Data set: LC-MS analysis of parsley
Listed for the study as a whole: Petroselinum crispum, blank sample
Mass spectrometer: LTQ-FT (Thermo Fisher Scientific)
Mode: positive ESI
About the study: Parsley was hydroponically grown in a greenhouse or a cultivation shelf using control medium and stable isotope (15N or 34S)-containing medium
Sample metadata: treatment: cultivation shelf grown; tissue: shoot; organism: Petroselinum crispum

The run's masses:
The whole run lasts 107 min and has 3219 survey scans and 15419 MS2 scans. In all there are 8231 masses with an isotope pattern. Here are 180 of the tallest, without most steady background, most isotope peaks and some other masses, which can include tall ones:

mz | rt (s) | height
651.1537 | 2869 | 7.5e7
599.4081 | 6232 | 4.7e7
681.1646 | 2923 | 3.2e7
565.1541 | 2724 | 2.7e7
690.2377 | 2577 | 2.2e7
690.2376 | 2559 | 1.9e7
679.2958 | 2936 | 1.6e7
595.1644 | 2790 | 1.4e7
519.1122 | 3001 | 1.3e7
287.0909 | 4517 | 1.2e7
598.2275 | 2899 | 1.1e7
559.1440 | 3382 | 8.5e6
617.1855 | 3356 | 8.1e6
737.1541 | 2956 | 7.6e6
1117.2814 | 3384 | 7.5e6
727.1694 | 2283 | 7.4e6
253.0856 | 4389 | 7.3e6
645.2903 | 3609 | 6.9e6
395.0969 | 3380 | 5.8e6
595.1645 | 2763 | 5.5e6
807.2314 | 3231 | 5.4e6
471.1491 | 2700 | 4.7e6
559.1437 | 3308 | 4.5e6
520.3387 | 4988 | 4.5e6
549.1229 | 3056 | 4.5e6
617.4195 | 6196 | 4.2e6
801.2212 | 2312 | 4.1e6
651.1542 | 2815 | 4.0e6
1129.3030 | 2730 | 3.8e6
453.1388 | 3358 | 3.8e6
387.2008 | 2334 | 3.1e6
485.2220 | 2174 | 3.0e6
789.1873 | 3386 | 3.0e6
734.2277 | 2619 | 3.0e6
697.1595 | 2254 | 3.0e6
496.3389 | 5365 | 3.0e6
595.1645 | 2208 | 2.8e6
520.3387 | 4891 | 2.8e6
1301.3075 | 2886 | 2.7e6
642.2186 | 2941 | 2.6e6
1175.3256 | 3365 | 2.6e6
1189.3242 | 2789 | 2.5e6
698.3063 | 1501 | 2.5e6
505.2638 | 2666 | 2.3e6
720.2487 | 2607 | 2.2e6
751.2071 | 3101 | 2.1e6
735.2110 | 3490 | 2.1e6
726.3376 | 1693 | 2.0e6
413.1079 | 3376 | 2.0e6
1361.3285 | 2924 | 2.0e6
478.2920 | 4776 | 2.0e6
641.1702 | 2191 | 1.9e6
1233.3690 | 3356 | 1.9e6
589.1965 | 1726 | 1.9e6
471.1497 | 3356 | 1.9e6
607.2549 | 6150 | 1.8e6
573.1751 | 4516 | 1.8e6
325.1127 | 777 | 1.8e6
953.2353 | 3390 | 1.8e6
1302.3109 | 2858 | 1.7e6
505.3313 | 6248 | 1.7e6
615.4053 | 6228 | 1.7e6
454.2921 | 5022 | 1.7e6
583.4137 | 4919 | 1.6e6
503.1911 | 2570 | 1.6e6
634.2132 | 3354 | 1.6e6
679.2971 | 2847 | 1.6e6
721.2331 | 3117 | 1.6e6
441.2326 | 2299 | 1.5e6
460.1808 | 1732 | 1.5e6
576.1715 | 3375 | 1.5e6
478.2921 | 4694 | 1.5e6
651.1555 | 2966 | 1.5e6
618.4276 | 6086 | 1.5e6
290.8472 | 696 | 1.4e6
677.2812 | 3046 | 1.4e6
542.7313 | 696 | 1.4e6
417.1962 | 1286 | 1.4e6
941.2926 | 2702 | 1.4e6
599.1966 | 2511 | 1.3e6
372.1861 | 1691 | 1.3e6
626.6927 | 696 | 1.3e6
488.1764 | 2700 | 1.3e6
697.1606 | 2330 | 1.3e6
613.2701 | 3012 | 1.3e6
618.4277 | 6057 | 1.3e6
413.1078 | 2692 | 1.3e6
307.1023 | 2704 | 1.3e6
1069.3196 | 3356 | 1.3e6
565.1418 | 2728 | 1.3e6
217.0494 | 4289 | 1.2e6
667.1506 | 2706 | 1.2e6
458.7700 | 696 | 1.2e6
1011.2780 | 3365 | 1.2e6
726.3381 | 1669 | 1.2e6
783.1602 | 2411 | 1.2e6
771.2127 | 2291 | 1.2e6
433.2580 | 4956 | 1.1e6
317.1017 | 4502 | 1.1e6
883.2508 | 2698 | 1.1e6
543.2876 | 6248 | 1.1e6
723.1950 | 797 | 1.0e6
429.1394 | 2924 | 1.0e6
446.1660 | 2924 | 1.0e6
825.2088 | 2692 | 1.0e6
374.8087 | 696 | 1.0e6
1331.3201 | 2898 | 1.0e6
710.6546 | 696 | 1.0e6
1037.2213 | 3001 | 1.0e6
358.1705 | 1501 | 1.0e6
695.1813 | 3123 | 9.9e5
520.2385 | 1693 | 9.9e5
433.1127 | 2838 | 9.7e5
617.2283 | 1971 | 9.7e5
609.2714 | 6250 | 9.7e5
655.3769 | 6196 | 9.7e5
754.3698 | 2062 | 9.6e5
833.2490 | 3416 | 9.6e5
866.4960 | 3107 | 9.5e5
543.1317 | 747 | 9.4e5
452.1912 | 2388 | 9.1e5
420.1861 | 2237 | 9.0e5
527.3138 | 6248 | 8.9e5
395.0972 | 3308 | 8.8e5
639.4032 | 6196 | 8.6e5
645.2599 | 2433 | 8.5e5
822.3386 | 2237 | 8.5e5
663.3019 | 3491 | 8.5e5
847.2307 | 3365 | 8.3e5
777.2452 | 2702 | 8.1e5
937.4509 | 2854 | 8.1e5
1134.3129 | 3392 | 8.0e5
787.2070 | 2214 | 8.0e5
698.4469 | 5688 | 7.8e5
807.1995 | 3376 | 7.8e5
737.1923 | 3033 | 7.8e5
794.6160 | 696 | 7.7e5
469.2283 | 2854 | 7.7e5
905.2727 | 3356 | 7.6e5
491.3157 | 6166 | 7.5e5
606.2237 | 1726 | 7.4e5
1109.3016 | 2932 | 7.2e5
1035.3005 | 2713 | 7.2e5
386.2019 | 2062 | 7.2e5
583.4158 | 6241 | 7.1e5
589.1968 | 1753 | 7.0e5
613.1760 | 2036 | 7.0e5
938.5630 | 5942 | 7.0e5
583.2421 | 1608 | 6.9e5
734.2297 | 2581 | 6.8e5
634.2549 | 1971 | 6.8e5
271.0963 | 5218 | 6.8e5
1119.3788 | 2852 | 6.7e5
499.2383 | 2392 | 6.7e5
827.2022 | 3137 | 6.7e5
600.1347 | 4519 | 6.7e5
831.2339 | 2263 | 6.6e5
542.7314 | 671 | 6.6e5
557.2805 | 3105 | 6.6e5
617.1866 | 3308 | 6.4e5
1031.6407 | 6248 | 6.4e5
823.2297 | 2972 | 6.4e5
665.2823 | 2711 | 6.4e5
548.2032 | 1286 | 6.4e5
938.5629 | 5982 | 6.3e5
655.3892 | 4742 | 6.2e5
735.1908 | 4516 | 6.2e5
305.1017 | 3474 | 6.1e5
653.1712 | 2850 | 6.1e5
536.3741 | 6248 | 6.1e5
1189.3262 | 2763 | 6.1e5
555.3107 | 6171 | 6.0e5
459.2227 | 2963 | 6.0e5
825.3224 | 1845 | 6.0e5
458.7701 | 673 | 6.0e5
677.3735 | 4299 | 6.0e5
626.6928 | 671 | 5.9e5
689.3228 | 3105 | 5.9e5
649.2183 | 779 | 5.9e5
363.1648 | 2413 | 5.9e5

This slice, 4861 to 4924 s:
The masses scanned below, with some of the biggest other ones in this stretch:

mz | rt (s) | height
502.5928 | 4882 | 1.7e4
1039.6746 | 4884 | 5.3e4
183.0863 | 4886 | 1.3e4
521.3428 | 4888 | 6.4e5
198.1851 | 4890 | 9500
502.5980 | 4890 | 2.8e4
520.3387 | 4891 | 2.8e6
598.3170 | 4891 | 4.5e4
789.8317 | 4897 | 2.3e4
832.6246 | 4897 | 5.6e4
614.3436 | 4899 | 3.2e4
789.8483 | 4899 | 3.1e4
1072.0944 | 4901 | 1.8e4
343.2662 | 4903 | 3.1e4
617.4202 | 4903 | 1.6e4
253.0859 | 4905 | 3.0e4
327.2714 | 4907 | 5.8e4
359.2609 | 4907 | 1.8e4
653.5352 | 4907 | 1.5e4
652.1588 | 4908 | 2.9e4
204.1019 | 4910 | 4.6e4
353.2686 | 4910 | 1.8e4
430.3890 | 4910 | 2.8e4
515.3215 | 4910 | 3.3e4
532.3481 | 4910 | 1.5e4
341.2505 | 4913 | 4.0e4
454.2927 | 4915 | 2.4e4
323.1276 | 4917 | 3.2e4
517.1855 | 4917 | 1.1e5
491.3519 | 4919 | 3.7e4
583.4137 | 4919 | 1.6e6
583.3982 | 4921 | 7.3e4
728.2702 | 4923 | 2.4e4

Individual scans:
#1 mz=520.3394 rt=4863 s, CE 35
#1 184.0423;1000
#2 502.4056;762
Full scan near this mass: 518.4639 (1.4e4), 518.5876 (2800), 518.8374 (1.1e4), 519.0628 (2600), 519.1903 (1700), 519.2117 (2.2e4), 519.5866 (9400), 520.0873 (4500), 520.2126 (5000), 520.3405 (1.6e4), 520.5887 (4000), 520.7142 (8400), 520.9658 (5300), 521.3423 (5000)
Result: Ion formula probably C26H51NO7P+. This scan alone may not settle the call. The spectrum may be mixed.

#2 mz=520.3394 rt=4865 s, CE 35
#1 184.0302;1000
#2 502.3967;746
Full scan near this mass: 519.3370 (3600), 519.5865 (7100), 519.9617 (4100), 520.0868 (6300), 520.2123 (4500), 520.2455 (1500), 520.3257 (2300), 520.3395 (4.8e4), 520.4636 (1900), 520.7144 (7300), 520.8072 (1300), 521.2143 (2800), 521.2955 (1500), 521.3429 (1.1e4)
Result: A weak lead: LPC 18:2, C26H51NO7P, [M]+. Confidence 0.67.

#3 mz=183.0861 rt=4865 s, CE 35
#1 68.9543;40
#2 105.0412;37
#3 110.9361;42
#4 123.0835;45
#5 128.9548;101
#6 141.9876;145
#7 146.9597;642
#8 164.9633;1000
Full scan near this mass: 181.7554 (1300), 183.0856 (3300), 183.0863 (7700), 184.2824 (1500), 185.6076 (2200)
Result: Ion formula probably C6H15O6+. Some main peaks are unassigned, so the spectrum may be mixed.

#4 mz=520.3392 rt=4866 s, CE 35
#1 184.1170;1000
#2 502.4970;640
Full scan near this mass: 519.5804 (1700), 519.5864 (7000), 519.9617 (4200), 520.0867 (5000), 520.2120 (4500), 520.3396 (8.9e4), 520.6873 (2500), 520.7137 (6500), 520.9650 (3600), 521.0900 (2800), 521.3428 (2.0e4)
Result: Ion formula probably C26H51NO7P+. This scan alone may not settle the call. Some main peaks are unassigned, so the spectrum may be mixed.

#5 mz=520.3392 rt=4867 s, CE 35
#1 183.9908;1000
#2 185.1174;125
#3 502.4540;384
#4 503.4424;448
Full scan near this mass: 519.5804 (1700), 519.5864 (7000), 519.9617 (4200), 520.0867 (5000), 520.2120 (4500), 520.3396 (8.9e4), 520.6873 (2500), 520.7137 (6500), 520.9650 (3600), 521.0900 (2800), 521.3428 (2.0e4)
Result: Ion formula probably C26H51NO7P+. This scan alone may not settle the call.

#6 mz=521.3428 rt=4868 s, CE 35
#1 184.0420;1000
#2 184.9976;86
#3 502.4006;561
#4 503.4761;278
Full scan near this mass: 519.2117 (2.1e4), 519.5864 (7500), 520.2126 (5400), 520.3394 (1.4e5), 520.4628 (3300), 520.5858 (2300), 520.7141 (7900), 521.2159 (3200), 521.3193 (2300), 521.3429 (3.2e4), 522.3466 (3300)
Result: Ion formula probably C26H51NO7P+. The selected precursor is its M+1 isotope peak.

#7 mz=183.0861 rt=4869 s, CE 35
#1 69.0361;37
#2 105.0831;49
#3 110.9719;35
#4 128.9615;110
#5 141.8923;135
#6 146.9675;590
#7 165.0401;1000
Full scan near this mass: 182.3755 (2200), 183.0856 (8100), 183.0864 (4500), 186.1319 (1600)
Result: Ion formula probably C6H15O6+. This scan alone may not settle the call. Some main peaks are unassigned, so the spectrum may be mixed.

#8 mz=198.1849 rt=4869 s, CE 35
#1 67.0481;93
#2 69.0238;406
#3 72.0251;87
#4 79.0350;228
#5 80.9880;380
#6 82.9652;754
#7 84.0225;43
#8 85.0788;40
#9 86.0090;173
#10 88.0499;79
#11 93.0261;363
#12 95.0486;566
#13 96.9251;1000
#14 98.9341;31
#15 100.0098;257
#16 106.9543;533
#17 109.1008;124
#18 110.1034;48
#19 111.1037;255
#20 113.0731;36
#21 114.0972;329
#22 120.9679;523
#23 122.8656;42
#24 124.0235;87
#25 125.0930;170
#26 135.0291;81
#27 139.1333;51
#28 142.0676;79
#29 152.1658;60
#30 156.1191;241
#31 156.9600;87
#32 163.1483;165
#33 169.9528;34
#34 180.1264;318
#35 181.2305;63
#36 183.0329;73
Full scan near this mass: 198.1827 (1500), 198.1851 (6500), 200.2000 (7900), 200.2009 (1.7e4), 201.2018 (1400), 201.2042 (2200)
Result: Ion formula probably C12H24NO+. Some main peaks are unassigned, so the spectrum may be mixed.

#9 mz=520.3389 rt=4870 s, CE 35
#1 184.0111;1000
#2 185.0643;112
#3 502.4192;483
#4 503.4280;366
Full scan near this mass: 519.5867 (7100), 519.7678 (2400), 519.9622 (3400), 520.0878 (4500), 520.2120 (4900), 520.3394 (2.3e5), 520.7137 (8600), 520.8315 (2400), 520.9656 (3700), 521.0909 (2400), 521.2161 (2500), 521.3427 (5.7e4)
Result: Ion formula probably C26H51NO7P+. This scan alone may not settle the call. Some main peaks are unassigned, so the spectrum may be mixed.

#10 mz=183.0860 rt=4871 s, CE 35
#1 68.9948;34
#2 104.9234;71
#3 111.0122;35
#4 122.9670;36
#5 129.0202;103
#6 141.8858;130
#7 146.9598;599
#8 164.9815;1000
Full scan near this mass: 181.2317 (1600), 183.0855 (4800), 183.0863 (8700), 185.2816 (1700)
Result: Ion formula probably C6H15O6+. This scan alone may not settle the call. Some main peaks are unassigned, so the spectrum may be mixed.

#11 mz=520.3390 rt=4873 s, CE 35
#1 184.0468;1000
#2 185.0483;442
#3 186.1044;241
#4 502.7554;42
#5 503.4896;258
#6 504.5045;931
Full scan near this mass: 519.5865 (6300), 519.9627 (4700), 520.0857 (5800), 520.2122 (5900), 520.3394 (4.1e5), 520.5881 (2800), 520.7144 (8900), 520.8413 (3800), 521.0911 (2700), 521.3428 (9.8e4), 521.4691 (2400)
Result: Ion formula probably C26H51NO7P+. This scan alone may not settle the call.

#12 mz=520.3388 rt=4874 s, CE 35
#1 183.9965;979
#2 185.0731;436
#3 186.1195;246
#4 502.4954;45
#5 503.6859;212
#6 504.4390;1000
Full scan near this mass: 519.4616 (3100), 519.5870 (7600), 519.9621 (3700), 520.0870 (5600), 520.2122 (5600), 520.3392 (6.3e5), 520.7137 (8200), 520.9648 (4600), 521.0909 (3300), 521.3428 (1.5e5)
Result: Ion formula probably C26H51NO7P+. This scan alone may not settle the call. Some main peaks are unassigned, so the spectrum may be mixed.

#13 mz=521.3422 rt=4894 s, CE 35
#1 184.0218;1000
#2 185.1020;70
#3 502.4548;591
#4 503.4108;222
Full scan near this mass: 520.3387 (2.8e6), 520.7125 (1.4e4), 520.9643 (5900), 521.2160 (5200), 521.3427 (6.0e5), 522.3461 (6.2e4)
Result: Ion formula probably C26H51NO7P+. The selected precursor is its M+1 isotope peak.

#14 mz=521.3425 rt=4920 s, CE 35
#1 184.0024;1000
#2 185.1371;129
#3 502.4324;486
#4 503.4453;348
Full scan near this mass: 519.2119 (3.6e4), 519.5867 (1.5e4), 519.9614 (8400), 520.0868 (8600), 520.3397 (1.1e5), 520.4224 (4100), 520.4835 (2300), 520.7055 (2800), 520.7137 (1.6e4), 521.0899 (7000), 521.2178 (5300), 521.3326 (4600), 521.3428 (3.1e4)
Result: Ion formula probably C26H51NO7P+. The selected precursor is its M+1 isotope peak. The spectrum may be mixed.

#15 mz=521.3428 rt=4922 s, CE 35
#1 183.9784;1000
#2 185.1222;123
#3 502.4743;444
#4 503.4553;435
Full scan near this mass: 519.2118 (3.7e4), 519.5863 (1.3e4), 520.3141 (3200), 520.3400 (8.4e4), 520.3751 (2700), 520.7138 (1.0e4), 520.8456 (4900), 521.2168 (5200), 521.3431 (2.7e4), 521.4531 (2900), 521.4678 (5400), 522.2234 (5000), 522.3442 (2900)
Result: Ion formula probably C26H51NO7P+. The selected precursor is its M+1 isotope peak. The spectrum may be mixed.

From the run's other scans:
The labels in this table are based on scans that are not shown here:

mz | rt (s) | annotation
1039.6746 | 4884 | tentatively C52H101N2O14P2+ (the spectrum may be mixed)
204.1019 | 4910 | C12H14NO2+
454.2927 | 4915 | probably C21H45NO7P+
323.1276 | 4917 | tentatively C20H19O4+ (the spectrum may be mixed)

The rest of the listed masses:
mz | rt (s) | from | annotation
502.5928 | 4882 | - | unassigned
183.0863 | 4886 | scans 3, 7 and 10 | tentatively C6H15O6+ (the spectrum may be mixed)
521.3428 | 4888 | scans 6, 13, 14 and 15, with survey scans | probably an isotope peak of 520.3387
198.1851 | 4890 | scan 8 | tentatively C12H24NO+ (the spectrum may be mixed)
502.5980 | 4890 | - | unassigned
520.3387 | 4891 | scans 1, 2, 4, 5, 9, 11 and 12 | tentatively LPC 18:2, C26H51NO7P [M]+
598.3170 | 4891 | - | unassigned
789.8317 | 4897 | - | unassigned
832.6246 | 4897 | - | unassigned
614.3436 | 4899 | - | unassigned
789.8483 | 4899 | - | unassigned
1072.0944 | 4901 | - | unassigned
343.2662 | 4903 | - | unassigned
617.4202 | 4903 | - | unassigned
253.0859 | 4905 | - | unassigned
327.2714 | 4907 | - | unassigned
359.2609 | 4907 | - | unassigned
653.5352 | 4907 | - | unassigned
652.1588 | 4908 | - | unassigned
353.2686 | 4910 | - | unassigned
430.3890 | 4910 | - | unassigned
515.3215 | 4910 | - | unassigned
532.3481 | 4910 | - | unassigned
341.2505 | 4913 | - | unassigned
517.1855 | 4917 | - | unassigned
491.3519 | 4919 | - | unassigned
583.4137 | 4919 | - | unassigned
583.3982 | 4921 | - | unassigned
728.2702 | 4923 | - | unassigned